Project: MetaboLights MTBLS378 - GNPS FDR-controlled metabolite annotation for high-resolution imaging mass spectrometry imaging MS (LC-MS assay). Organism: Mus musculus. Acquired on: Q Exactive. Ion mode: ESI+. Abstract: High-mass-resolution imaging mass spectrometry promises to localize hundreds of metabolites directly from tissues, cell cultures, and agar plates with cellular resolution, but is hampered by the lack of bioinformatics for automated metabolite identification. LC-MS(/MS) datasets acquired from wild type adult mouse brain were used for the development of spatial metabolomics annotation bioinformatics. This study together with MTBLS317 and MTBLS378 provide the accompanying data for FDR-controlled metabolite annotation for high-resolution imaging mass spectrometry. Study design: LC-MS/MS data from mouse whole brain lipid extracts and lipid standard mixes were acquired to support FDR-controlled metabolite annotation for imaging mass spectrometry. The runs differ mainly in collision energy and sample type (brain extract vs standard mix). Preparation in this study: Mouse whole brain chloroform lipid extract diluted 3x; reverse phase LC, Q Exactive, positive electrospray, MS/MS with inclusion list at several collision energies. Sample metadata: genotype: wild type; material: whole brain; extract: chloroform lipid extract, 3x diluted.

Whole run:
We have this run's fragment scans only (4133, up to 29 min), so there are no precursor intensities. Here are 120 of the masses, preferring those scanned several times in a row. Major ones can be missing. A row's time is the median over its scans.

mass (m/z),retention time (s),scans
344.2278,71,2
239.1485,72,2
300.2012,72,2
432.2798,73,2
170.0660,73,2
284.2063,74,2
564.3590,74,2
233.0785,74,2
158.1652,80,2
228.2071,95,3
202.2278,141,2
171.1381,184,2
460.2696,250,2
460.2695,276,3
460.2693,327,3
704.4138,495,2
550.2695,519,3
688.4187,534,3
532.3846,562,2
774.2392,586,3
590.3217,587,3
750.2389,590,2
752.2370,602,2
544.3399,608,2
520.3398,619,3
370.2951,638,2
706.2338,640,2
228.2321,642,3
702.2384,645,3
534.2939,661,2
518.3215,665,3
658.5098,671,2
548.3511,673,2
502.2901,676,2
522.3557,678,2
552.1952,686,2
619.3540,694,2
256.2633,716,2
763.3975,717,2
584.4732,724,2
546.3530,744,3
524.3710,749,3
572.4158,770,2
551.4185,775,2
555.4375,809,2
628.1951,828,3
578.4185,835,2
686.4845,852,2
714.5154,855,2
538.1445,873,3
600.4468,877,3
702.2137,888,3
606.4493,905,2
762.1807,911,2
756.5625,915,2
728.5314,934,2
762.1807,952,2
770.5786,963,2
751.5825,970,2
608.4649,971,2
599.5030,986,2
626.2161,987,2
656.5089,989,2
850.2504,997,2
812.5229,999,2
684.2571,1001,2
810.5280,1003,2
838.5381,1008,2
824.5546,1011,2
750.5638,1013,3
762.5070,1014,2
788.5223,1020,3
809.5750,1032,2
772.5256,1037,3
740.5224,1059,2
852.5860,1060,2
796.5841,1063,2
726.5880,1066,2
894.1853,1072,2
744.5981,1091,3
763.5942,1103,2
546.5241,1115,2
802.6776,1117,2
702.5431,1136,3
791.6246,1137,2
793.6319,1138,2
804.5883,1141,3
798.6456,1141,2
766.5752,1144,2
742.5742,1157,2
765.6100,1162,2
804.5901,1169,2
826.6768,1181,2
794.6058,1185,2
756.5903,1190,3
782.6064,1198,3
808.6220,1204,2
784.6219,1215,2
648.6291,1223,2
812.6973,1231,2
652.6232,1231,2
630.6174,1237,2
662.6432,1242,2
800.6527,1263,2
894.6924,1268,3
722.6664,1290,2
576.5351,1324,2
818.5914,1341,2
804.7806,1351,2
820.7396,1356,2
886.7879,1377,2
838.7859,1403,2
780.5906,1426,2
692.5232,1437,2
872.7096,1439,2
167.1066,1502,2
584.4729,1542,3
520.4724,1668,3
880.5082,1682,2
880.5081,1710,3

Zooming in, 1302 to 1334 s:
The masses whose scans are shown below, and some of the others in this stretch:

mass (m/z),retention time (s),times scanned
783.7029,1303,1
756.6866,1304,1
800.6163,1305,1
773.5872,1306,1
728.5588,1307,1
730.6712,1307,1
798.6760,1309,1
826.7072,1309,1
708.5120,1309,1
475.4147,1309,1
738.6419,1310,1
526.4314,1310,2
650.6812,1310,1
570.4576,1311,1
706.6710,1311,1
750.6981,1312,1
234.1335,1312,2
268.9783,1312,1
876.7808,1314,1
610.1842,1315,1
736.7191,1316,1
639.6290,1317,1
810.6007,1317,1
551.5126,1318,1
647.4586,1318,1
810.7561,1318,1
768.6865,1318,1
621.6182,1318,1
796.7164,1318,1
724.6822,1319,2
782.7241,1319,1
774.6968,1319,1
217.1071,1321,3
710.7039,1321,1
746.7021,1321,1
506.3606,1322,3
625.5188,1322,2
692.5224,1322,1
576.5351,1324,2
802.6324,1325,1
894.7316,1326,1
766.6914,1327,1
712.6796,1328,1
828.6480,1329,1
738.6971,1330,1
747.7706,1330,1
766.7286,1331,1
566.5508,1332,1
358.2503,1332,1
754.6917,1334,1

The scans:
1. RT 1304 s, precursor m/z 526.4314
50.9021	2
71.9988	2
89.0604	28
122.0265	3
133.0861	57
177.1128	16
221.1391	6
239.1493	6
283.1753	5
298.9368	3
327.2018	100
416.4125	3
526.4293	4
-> C27H60NO8+; most likely C27H56O8 as [M+NH4]+. No structure assigned. Estimated probability 0.89. Class: Organooxygen compounds.
Assigned peaks: 239.1493 C10H23O6+ | 283.1753 C12H27O7+ | 327.2018 C14H31O8+ | 526.4293 C27H60NO8+ precursor

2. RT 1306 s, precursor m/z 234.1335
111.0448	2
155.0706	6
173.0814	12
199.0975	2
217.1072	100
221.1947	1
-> The ion is C10H20NO5+. Estimated probability 1.00.
Assigned peaks: 155.0706 C8H11O3+ | 173.0814 C8H13O4+ (loss of C2H7NO) | 217.1072 C10H17O5+ (loss of NH3)

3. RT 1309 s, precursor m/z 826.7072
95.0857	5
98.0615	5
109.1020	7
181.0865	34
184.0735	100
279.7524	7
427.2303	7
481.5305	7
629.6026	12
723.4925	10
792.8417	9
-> Small ions: 109.1020 C8H13+, 95.0857 C7H11+.

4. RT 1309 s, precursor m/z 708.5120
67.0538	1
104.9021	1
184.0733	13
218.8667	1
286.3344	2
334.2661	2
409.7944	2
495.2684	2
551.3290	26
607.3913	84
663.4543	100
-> Tentative formulas, best first: C44H71NO4P+, score 0.16. Precursor loses C2H7N to 663.4543.

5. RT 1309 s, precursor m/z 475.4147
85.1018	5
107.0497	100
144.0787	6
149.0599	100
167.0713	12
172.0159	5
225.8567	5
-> [M+H]+ of C31H54O3; probably octadecyl 3-(3-tert-butyl-4-hydroxyphenyl)propanoate, CCCCCCCCCCCCCCCCCCOC(=O)CCc1ccc(O)c(C(C)(C)C)c1 or a near isomer. Estimated probability 0.70. Class: Fatty Acyls.
Assigned peaks: 85.1018 C6H13+ | 107.0497 C7H7O+ | 149.0599 C9H9O2+ | 167.0713 C9H11O3+

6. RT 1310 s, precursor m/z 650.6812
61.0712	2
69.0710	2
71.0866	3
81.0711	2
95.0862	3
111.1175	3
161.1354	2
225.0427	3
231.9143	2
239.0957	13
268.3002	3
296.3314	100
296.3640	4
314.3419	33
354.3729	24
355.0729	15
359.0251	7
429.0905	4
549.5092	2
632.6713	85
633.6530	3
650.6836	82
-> C43H88NO2+; most likely C43H87NO2 as [M+H]+. No structure assigned. Estimated probability 0.92.
Assigned peaks: 296.3314 C20H42N+ | 314.3419 C20H44NO+ | 354.3729 C23H48NO+ | 632.6713 C43H86NO+ (loss of H2O) | 650.6836 C43H88NO2+ precursor

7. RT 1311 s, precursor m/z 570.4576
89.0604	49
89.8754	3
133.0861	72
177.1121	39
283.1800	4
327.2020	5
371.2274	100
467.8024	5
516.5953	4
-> C29H64NO9+; most likely C29H60O9 as [M+NH4]+. No structure assigned. Estimated probability 0.93.
Chance of each structure for C29H60O9 [M+NH4]+: CCCCCCCCCCCC(C)OCCOCCOCCOCCOCCOCCOCCOCCO 0.23 | CCCCCCCCCCCCCOCCOCCOCCOCCOCCOCCOCCOCCO 0.06 | CCCCCCC(CCCCCC)OCCOCCOCCOCCOCCOCCOCCOCCO (in silico) 0.03 | other 0.68
Assigned peaks: 89.0604 C4H9O2+ | 133.0861 C6H13O3+ | 177.1121 C8H17O4+ | 327.2020 C14H31O8+ | 371.2274 C16H35O9+

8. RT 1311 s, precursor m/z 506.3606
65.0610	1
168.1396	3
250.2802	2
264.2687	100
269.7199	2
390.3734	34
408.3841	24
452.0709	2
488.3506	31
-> Likely the lipid CerP 26:1;O2 (C26H52NO6P, [M+H]+). Estimated probability 0.79.
Assigned peaks: 264.2687 C18H34N+ | 408.3841 C26H50NO2+ (loss of H3PO4) | 488.3506 C26H51NO5P+ (loss of H2O)

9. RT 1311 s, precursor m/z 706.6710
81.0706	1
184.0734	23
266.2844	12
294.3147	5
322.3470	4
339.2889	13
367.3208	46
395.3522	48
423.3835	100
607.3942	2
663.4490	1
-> The ion is C45H88NO4+. Estimated probability 0.98. Class: Glycerolipids.
Assigned peaks: 266.2844 C18H36N+ | 294.3147 C20H40N+ | 339.2889 C21H39O3+ | 367.3208 C23H43O3+ | 395.3522 C25H47O3+ | 423.3835 C27H51O3+

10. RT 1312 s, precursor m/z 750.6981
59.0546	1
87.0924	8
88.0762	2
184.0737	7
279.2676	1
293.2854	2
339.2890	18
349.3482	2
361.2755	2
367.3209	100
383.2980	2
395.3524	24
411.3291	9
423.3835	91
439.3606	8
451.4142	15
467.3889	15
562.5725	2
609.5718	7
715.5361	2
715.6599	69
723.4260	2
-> The fragments point to diacylglycerol: DG 20:1_24:1, C47H88O5, [M+NH4]+.
Assigned peaks: 339.2890 C21H39O3+ | 367.3209 C23H43O3+ | 395.3524 C25H47O3+ | 423.3835 C27H51O3+ | 451.4142 C29H55O3+ | 715.6599 C47H87O4+ (loss of H2O + NH3)

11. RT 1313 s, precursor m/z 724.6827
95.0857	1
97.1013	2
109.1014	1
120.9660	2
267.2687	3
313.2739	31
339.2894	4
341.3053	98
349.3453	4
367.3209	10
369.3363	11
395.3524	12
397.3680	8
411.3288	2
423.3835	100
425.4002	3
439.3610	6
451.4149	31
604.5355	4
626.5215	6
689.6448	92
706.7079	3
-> diacylglycerol; DG 18:0_24:1; C45H86O5; [M+NH4]+.
Assigned peaks: 313.2739 C19H37O3+ | 339.2894 C21H39O3+ | 341.3053 C21H41O3+ | 367.3209 C23H43O3+ | 369.3363 C23H45O3+ | 395.3524 C25H47O3+ | 397.3680 C25H49O3+ | 423.3835 C27H51O3+ | 451.4149 C29H55O3+ | 689.6448 C45H85O4+ (loss of H2O + NH3)

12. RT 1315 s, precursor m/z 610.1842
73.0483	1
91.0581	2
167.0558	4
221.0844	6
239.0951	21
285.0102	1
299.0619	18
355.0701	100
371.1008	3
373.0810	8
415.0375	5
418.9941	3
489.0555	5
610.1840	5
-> Likely siloxane background ion. Estimated probability 0.95.

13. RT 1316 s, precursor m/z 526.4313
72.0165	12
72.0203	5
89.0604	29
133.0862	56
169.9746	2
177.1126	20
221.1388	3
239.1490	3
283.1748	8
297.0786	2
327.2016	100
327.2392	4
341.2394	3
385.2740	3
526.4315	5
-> C27H60NO8+; most likely C27H56O8 as [M+NH4]+. No structure assigned. Estimated probability 0.89. Class: Organooxygen compounds.
Assigned peaks: 283.1748 C12H27O7+ | 327.2016 C14H31O8+ | 526.4315 C27H60NO8+ precursor

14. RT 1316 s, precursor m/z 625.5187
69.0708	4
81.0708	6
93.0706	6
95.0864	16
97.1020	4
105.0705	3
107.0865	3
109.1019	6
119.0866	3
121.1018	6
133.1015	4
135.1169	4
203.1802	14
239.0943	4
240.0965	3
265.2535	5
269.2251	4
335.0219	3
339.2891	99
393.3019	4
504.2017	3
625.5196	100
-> C41H69O4+; most likely C41H70O5 as [M+H-H2O]+. No structure assigned. Estimated probability 0.92. Class: Glycerolipids.
Assigned peaks: 69.0708 C5H9+ | 81.0708 C6H9+ | 93.0706 C7H9+ | 95.0864 C7H11+ | 97.1020 C7H13+ | 109.1019 C8H13+ | 121.1018 C9H13+ | 133.1015 C10H13+ | 135.1169 C10H15+ | 203.1802 C15H23+ | 265.2535 C18H33O+ | 339.2891 C21H39O3+ | 625.5196 C41H69O4+ precursor

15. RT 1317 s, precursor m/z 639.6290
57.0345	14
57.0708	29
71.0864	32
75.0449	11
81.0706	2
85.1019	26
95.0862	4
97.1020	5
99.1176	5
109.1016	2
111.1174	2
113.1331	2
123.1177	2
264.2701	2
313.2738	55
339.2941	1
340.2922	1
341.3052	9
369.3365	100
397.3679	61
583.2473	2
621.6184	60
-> The ion is C41H83O4+. Estimated probability 0.99. Class: Glycerolipids.
Assigned peaks: 57.0345 C3H5O+ | 57.0708 C4H9+ | 71.0864 C5H11+ | 75.0449 C3H7O2+ | 85.1019 C6H13+ | 95.0862 C7H11+ | 97.1020 C7H13+ | 99.1176 C7H15+ | 313.2738 C19H37O3+ | 341.3052 C21H41O3+ | 369.3365 C23H45O3+ | 397.3679 C25H49O3+ | 621.6184 C41H81O3+ (loss of H2O)

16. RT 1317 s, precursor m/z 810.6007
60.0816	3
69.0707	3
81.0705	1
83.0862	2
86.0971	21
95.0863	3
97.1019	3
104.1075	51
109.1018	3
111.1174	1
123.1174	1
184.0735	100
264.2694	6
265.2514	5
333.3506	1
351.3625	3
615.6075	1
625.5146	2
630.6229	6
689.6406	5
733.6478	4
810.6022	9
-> PC 38:4, C46H84NO8P, [M+H]+; phosphatidylcholine by its class-specific fragments.
Assigned peaks: 86.0971 C5H12N+ | 104.1075 C5H14NO+ | 264.2694 C18H34N+ | 810.6022 C46H85NO8P+ precursor

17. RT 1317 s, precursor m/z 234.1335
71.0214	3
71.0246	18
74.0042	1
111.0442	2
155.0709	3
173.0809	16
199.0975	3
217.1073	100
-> [M+NH4]+ of C10H16O5: Lactone G (AA-DEG), O=C1CCCCC(=O)OCCOCCO1, or an isomer much like it. Estimated probability 0.94.
Chance of each structure for C10H16O5 [M+NH4]+: Lactone G (AA-DEG), O=C1CCCCC(=O)OCCOCCO1 0.45 | other 0.55
Assigned peaks: 173.0809 C8H13O4+ (loss of C2H7NO) | 217.1073 C10H17O5+ (loss of NH3)

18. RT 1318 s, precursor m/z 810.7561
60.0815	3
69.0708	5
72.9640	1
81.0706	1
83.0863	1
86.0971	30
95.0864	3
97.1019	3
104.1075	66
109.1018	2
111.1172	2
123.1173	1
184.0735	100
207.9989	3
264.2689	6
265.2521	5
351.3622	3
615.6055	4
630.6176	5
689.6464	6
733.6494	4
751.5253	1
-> Small ions: 104.1075 C5H14NO+, 86.0971 C5H12N+.

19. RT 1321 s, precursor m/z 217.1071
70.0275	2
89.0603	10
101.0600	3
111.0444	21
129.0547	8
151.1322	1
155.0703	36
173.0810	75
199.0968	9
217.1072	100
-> The ion is C10H17O5+. A better scan would help confirm this. Estimated probability 0.97.
Assigned peaks: 89.0603 C4H9O2+ | 111.0444 C6H7O2+ | 129.0547 C6H9O3+ (loss of C4H8O2) | 155.0703 C8H11O3+ (loss of C2H6O2) | 173.0810 C8H13O4+ (loss of C2H4O) | 199.0968 C10H15O4+ (loss of H2O) | 217.1072 C10H17O5+ precursor

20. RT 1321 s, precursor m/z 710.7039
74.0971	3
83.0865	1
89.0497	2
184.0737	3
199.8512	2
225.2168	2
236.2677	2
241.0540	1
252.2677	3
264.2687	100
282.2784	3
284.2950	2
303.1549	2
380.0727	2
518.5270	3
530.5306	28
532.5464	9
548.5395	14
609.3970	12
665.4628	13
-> Tentative formulas, best first: C45H92NO4+, score 0.33.

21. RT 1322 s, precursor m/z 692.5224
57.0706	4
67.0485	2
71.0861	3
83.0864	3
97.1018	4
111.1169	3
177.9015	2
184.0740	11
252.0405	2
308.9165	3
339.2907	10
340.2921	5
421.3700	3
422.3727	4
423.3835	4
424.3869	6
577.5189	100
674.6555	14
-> The ion is C37H75NO8P+. Estimated probability 0.97. Class: Glycerophospholipids.
Assigned peaks: 97.1018 C7H13+ | 339.2907 C21H39O3+ | 423.3835 C27H51O3+

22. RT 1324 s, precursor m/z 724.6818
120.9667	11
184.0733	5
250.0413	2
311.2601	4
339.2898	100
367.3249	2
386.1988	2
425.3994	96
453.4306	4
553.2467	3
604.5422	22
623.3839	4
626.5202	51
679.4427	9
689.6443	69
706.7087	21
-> [M+NH4]+ of DG 18:1_24:0, C45H86O5 (rule-based lipid annotation). Double-bond positions are not determined.
Assigned peaks: 339.2898 C21H39O3+ | 425.3994 C27H53O3+ | 689.6443 C45H85O4+ (loss of H2O + NH3)

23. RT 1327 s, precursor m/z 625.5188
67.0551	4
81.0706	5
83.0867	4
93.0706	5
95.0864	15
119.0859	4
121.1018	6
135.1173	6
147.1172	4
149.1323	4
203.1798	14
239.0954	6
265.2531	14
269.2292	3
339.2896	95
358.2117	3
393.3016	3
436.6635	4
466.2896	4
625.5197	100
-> C41H69O4+; most likely C41H70O5 as [M+H-H2O]+. No structure assigned. Estimated probability 0.84. Class: Glycerolipids. A better scan would help confirm this.
Assigned peaks: 67.0551 C5H7+ | 81.0706 C6H9+ | 93.0706 C7H9+ | 95.0864 C7H11+ | 119.0859 C9H11+ | 121.1018 C9H13+ | 135.1173 C10H15+ | 147.1172 C11H15+ | 203.1798 C15H23+ | 265.2531 C18H33O+ | 339.2896 C21H39O3+ | 625.5197 C41H69O4+ precursor

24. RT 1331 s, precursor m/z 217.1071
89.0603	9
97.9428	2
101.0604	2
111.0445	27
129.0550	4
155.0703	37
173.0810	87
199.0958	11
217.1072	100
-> [M+H]+ of C10H16O5; best candidate, uncertain: Lactone G (AA-DEG), O=C1CCCCC(=O)OCCOCCO1. A better scan would help confirm this. Estimated probability 0.58.
Chance of each structure for C10H16O5 [M+H]+: Lactone G (AA-DEG), O=C1CCCCC(=O)OCCOCCO1 0.58 | other 0.42
Assigned peaks: 89.0603 C4H9O2+ | 111.0445 C6H7O2+ | 129.0550 C6H9O3+ (loss of C4H8O2) | 155.0703 C8H11O3+ (loss of C2H6O2) | 173.0810 C8H13O4+ (loss of C2H4O) | 199.0958 C10H15O4+ (loss of H2O) | 217.1072 C10H17O5+ precursor

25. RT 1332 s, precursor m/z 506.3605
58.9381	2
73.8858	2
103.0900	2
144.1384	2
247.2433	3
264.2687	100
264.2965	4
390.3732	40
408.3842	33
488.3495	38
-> Likely the lipid CerP 26:1;O2 (C26H52NO6P, [M+H]+). Estimated probability 0.79.
Assigned peaks: 264.2687 C18H34N+ | 408.3842 C26H50NO2+ (loss of H3PO4) | 488.3495 C26H51NO5P+ (loss of H2O)

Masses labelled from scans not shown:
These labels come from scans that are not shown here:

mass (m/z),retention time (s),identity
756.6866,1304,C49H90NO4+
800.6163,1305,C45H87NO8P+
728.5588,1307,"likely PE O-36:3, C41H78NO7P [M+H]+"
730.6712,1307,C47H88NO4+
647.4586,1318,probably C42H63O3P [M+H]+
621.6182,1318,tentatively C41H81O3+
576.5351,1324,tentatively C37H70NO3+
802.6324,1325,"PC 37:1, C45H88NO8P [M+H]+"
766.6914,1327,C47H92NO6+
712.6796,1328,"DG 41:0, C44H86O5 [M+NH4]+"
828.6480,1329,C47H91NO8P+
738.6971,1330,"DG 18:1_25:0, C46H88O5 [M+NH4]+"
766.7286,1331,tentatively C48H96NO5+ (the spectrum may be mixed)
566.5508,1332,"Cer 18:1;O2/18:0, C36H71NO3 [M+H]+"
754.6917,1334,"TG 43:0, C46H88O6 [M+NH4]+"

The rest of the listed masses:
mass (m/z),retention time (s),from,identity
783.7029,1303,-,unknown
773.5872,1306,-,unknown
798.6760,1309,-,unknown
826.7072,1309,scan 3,unknown
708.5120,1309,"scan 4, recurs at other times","unknown (perhaps background, or a peak's tail)"
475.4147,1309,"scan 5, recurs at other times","likely octadecyl 3-(3-tert-butyl-4-hydroxyphenyl)propanoate or an isomer, C31H54O3 [M+H]+, usually a lab contaminant (perhaps background, or a peak's tail)"
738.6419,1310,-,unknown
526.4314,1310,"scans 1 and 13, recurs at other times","probably C27H56O8 [M+NH4]+ (perhaps background, or a peak's tail)"
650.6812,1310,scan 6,probably C43H87NO2 [M+H]+
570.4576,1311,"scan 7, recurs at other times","probably C29H60O9 [M+NH4]+ (perhaps background, or a peak's tail)"
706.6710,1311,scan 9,C45H88NO4+
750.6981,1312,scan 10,"DG 20:1_24:1, C47H88O5 [M+NH4]+"
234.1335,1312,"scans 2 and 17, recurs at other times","Lactone G (AA-DEG) or an isomer, C10H16O5 [M+NH4]+, usually a lab contaminant (perhaps background, or a peak's tail)"
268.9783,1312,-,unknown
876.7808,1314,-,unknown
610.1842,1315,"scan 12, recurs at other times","probably a siloxane background ion (perhaps background, or a peak's tail)"
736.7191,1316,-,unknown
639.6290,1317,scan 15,C41H83O4+
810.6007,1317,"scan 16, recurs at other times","PC 38:4, C46H84NO8P [M+H]+ (perhaps background, or a peak's tail)"
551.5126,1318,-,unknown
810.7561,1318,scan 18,unknown
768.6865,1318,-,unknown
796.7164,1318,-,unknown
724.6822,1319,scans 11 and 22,"DG 18:0_24:1, C45H86O5 [M+NH4]+"
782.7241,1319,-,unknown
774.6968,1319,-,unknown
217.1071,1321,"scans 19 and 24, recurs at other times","tentatively Lactone G (AA-DEG), C10H16O5 [M+H]+, usually a lab contaminant (perhaps background, or a peak's tail)"
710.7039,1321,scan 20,unknown
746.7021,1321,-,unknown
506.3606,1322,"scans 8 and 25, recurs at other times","likely CerP 26:1;O2, C26H52NO6P [M+H]+, often an added standard (perhaps background, or a peak's tail)"
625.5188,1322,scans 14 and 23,probably C41H70O5 [M+H-H2O]+
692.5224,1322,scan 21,C37H75NO8P+
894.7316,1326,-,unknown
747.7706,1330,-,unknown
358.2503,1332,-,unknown